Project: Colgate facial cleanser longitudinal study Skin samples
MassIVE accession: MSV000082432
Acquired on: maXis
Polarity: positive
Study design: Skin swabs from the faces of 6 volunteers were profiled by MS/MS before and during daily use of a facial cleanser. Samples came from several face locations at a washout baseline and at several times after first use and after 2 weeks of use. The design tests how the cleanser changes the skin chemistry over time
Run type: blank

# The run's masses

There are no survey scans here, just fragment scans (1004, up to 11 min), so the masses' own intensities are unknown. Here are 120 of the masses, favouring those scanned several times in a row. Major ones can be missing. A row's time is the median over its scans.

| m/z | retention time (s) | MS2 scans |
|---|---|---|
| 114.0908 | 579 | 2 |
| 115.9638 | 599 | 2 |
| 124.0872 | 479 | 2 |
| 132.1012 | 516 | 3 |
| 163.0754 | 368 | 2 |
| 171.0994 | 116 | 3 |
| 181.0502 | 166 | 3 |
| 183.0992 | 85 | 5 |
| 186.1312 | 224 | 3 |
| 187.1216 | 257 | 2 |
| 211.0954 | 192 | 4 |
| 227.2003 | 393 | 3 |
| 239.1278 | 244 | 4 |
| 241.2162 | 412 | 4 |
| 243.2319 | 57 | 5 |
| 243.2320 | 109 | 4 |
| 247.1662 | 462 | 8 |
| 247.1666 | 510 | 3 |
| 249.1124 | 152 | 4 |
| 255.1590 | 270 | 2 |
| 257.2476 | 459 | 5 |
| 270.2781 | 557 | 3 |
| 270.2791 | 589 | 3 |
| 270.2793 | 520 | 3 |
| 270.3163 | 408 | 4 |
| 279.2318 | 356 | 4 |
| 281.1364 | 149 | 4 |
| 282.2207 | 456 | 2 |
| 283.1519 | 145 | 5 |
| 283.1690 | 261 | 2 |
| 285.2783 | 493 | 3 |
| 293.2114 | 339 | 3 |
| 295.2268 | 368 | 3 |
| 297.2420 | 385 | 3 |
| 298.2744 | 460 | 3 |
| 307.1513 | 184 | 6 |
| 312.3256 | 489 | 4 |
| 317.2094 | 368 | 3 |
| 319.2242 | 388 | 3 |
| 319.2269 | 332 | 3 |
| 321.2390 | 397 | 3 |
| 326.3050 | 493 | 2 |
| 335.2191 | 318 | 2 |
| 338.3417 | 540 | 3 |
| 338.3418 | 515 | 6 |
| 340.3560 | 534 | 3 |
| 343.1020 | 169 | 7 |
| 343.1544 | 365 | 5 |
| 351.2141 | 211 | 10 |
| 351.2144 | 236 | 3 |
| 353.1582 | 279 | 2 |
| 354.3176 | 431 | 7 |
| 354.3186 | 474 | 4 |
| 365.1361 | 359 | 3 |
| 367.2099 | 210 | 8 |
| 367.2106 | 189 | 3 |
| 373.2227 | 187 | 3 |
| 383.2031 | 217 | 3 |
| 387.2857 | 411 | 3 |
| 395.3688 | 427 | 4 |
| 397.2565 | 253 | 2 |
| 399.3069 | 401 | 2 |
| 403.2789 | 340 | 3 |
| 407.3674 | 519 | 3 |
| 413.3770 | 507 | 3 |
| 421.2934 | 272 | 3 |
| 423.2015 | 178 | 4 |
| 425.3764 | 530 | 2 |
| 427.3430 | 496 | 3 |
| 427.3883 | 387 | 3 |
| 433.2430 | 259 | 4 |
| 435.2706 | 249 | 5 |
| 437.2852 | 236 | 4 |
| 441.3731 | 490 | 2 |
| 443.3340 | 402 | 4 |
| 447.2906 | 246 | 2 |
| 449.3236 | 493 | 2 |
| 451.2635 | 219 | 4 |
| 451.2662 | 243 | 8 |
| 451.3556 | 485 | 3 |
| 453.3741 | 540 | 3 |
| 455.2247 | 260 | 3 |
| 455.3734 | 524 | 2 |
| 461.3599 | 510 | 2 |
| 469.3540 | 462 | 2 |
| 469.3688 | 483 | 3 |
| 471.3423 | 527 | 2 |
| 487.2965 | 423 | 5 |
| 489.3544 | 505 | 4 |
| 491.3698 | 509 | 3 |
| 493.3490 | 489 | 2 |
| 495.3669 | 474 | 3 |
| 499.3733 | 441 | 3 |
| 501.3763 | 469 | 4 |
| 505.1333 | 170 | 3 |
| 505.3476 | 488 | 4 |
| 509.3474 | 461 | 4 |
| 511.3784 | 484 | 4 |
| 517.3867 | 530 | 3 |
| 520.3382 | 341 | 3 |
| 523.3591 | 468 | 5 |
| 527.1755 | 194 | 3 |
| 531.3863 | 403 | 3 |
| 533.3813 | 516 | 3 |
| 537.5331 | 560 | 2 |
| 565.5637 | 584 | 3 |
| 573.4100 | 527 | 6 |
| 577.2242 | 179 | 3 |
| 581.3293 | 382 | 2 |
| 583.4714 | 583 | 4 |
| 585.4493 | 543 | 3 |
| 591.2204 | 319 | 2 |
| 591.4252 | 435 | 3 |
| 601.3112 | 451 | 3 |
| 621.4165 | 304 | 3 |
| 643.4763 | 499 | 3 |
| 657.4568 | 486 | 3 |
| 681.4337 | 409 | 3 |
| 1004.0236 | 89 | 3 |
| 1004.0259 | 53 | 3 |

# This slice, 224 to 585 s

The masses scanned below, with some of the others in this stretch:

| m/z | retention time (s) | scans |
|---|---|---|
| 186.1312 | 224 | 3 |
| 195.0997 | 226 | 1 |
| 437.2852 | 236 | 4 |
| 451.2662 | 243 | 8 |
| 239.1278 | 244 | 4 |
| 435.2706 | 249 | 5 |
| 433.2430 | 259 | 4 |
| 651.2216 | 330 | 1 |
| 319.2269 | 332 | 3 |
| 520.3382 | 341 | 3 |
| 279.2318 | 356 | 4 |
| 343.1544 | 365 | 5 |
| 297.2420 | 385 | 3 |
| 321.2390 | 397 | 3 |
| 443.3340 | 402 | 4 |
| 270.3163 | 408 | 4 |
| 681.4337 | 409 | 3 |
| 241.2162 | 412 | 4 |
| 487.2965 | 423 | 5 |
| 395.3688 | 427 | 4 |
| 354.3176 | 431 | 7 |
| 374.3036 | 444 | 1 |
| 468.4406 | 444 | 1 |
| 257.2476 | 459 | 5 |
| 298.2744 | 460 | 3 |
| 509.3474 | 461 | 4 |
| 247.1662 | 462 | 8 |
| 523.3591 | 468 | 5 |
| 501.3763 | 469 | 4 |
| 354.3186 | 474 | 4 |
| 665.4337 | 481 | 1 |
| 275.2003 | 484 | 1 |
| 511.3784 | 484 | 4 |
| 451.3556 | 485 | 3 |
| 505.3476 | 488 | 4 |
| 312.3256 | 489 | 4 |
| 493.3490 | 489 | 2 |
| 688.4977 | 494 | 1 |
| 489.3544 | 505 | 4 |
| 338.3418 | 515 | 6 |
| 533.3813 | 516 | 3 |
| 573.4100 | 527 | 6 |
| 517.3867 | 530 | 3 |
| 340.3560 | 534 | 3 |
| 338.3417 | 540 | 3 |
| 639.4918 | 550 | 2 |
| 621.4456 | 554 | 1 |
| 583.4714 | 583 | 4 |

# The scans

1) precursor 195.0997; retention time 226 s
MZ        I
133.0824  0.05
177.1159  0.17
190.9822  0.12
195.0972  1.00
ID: Tentative composition C9H16NaO3+. This scan alone may not settle the call.

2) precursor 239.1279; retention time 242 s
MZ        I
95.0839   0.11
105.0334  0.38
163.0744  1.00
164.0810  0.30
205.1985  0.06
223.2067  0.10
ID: C13H19O4+; most likely C13H18O4 as [M+H]+. No structure assigned. Likely class: Benzene and substituted derivatives.
Peaks:
105.0334 C7H5O+
163.0744 C10H11O2+ (C3H8O2 lost)

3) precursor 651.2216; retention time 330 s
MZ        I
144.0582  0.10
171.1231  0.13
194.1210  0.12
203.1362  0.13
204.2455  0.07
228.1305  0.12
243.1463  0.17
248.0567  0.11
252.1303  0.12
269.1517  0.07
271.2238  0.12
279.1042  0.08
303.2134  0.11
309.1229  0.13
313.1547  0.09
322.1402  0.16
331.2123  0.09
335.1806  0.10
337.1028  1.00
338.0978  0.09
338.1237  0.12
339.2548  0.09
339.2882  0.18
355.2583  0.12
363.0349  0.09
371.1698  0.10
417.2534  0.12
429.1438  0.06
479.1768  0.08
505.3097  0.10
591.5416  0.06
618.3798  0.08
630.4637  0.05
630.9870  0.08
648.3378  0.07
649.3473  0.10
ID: Tentative composition C36H36NaO10+. This scan alone may not settle the call.

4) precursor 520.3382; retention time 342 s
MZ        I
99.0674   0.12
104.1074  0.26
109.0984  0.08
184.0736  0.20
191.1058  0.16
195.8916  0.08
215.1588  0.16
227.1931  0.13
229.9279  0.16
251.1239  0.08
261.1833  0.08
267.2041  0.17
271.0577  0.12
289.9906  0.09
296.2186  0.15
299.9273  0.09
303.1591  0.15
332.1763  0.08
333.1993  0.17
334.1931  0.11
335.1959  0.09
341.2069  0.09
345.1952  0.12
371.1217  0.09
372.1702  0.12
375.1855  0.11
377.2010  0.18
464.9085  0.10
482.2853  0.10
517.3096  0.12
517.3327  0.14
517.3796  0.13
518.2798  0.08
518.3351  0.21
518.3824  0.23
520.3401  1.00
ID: LPC 18:2, C26H50NO7P, [M+H]+; lysophosphatidylcholine by its class-specific fragments. The chain is known only by its carbons and double bonds.
Peaks:
104.1074 C5H14NO+
184.0736 C5H15NO4P+
191.1058 C12H15O2+
261.1833 C17H25O2+
335.1959 C16H32O5P+
341.2069 C15H34O6P+

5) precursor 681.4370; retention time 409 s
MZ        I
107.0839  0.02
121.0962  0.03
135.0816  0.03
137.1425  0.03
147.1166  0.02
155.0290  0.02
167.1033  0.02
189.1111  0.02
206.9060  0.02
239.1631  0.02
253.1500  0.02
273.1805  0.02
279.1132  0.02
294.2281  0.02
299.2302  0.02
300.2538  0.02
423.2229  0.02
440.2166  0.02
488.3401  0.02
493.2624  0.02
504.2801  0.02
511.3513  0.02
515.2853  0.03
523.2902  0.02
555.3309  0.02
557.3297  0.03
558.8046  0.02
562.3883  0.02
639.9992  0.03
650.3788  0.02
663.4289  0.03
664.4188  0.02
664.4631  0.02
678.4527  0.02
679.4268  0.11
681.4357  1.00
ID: Formula C34H55F3N8O3 ([M+H]+), rings plus double bonds: 10. No structure assigned.
Peaks:
121.0962 C4H13N2O2+
135.0816 C6H12FO2+
440.2166 C22H29F3N3O3+
555.3309 C32H42F3N4O+
663.4289 C34H54F3N8O2+ (H2O lost)
664.4188 C34H53F3N7O3+ (NH3 lost)
681.4357 precursor

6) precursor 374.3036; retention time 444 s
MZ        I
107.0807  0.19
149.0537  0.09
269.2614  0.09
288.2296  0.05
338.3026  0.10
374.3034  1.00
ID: Composition C22H41NNaO2+; not identified further. Another ion of the same compound would help confirm this.

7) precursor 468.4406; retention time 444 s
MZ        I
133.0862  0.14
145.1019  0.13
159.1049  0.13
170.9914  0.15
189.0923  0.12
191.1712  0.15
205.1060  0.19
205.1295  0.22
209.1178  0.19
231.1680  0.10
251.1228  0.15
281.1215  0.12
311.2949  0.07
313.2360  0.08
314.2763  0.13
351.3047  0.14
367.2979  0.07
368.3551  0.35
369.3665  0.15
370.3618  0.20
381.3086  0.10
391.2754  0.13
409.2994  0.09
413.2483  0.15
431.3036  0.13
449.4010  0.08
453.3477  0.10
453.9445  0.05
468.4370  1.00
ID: Tentative composition C29H58NO3+.

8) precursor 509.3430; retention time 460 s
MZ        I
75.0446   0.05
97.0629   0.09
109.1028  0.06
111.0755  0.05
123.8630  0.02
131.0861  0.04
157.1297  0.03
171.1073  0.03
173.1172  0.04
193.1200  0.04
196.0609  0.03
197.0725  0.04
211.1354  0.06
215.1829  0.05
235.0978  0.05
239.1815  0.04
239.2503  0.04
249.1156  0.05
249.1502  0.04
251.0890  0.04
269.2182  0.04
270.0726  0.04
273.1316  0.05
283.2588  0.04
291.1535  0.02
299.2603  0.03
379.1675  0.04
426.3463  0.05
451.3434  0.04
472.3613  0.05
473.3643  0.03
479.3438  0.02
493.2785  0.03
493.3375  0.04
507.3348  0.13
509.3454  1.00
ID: Losses from the precursor: HCl to 473.3643. By mass alone: 131.0861 C10H11+, 75.0446 C3H7O2+. No formula scored well. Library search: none.

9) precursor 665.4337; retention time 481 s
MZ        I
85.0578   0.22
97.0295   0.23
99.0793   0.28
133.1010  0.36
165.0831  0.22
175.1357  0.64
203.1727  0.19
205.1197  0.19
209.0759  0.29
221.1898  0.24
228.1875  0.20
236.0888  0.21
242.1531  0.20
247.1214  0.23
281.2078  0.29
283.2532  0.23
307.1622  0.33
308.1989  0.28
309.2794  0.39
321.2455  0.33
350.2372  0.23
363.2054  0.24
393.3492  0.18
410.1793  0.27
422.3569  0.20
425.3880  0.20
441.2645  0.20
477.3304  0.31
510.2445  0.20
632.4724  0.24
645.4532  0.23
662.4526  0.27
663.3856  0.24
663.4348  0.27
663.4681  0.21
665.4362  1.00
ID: By mass alone: 133.1010 C10H13+, 97.0295 C5H5O2+. No formula scored well. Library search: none.

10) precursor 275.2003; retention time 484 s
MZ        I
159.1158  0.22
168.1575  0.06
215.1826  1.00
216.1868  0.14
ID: Tentative composition C18H27O2+.

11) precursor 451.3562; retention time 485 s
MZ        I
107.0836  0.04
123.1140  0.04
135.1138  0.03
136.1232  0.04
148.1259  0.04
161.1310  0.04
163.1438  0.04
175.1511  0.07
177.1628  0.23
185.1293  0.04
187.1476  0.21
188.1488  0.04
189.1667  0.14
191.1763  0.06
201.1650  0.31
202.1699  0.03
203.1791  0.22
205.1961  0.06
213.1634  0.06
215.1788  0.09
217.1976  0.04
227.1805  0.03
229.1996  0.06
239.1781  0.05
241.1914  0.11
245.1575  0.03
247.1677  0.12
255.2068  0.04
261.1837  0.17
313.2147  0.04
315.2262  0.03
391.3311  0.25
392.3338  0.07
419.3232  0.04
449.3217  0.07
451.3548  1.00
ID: Composition C31H47O2+; not identified further. Likely class: Prenol lipids.
Chance of each structure for C31H48O3 [M+H-H2O]+:
methyl betulonate, C=C(C)C1CCC2(C(=O)OC)CCC3(C)C(CCC4C5(C)CCC(=O)C(C)(C)C5CCC43C)C12 0.07
COC(=O)C12CCC(C)(C)CC1C1=CCC3C4(C)CC=CC(C)(C)C4CCC3(C)C1(C)CC2O 0.03
something else 0.90
Peaks:
161.1310 C12H17+
177.1628 C13H21+
187.1476 C14H19+
201.1650 C15H21+
203.1791 C15H23+
205.1961 C15H25+
213.1634 C16H21+
215.1788 C16H23+
227.1805 C17H23+
239.1781 C18H23+
247.1677 C16H23O2+
261.1837 C17H25O2+
313.2147 C21H29O2+
451.3548 precursor

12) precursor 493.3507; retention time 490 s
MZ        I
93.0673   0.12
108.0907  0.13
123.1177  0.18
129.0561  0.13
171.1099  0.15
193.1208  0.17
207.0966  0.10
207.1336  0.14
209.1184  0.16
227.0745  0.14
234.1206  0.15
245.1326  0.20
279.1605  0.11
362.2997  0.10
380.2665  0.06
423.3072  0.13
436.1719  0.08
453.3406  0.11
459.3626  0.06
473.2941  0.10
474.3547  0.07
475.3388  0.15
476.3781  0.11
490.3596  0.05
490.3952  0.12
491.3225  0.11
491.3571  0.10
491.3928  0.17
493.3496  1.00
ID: Losses from the precursor: H2O to 475.3388, H2S to 459.3626. By mass alone: 123.1177 C9H15+. No formula scored well. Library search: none.

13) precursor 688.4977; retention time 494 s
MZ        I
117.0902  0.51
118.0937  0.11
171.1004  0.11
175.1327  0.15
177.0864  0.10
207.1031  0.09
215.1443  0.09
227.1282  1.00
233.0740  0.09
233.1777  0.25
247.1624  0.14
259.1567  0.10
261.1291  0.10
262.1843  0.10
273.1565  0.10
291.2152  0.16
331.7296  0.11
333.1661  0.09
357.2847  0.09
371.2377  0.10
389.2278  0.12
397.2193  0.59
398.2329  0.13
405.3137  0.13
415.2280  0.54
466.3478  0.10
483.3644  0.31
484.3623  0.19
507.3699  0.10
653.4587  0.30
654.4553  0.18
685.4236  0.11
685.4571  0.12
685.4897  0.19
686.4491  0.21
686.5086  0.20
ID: Composition C37H70NO10+; not identified further. Likely class: Glycerolipids. This scan alone may not settle the call.
Peaks:
117.0902 C6H13O2+
171.1004 C9H15O3+
175.1327 C9H19O3+
215.1443 C15H19O+
227.1282 C12H19O4+
261.1291 C19H17O+
291.2152 C15H31O5+
371.2377 C27H31O+
483.3644 C28H51O6+
484.3623 C27H50NO6+
653.4587 C37H65O9+ (H2O + NH3 lost)
654.4553 C36H64NO9+

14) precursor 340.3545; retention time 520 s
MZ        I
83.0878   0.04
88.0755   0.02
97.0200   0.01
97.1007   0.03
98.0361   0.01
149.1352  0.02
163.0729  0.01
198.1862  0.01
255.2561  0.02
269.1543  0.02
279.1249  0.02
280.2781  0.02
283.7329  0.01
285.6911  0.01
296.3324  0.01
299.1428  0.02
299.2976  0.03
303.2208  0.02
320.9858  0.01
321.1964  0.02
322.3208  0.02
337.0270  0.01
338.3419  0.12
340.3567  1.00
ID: Tentative composition C22H46NO+. This scan alone may not settle the call.

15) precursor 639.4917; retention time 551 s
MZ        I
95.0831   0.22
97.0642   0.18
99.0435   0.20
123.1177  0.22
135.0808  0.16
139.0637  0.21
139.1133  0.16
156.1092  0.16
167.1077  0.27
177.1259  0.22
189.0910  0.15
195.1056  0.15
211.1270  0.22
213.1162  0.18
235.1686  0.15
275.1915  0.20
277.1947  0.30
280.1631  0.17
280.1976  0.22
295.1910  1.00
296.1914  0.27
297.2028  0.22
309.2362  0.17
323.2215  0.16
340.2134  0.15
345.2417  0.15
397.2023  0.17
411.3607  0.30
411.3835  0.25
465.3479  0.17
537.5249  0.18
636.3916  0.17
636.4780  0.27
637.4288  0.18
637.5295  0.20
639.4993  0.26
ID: By mass alone: 167.1077 C10H15O2+, 123.1177 C9H15+. No formula scored well. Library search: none.

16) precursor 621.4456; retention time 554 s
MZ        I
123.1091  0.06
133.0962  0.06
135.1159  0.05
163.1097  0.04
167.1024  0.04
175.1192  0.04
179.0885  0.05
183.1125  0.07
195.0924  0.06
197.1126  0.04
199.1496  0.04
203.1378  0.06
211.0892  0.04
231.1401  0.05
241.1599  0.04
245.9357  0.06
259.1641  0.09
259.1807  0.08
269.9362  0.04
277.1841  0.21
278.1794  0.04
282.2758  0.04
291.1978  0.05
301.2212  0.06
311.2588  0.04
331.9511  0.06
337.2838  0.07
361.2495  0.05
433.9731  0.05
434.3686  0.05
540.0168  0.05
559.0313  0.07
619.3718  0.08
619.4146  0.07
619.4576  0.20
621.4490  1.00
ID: Tentative composition C38H62NaO5+. Another ion of the same compound would help confirm this.

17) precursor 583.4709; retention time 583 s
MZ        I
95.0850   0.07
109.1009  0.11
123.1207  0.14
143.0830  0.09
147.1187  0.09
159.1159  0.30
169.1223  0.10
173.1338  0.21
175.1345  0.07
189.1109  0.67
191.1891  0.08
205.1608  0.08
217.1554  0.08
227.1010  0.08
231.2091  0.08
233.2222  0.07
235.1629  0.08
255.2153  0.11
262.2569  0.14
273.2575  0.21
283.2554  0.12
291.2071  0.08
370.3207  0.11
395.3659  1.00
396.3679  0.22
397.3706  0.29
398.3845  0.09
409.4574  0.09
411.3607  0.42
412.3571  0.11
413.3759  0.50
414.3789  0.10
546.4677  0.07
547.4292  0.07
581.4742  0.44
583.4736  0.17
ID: Tentative composition C38H63O4+.
Peaks:
95.0850 C7H11+
109.1009 C8H13+
159.1159 C12H15+
169.1223 C10H17O2+
189.1109 C9H17O4+
231.2091 C17H27+
273.2575 C20H33+
395.3659 C29H47+
411.3607 C29H47O+
413.3759 C29H49O+
583.4736 precursor

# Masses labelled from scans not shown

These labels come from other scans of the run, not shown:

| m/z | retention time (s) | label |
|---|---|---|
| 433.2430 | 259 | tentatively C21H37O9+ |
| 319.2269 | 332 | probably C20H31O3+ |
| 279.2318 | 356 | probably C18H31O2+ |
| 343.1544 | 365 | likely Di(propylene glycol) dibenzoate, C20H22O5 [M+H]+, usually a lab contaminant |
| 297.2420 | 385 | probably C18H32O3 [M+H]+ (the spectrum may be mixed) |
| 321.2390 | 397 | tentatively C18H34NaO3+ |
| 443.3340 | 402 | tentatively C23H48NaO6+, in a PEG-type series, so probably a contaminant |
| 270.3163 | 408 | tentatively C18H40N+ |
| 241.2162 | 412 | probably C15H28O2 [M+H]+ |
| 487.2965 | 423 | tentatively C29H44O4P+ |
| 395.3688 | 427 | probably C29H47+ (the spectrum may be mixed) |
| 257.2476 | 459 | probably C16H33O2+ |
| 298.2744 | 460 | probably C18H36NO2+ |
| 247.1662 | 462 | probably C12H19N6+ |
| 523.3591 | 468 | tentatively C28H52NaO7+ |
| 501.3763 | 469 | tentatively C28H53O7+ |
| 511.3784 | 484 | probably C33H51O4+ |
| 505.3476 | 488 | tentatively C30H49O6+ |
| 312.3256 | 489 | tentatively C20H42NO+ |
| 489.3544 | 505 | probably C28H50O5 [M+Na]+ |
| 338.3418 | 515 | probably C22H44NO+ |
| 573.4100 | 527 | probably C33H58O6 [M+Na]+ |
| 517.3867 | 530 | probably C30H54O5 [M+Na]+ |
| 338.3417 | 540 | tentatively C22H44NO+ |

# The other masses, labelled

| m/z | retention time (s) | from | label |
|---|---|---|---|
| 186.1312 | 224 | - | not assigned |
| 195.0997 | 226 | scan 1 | tentatively C9H16NaO3+ |
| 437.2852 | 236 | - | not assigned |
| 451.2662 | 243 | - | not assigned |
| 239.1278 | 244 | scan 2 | probably C13H18O4 [M+H]+ |
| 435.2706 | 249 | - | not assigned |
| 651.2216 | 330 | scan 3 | tentatively C36H36NaO10+ |
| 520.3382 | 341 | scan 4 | LPC 18:2, C26H50NO7P [M+H]+ |
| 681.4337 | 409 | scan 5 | probably C34H55F3N8O3 [M+H]+ |
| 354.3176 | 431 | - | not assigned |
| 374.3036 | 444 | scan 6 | probably C22H41NNaO2+ |
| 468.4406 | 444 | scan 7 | tentatively C29H58NO3+ |
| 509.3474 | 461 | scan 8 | not assigned |
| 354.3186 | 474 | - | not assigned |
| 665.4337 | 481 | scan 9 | not assigned |
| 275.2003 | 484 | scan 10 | tentatively C18H27O2+ |
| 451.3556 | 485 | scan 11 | C31H47O2+ |
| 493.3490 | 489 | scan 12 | not assigned |
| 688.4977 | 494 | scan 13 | probably C37H70NO10+ |
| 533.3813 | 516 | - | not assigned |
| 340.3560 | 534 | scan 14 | tentatively C22H46NO+ |
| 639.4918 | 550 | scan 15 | not assigned |
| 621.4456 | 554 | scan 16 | tentatively C38H62NaO5+ |
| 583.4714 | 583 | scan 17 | tentatively C38H63O4+ |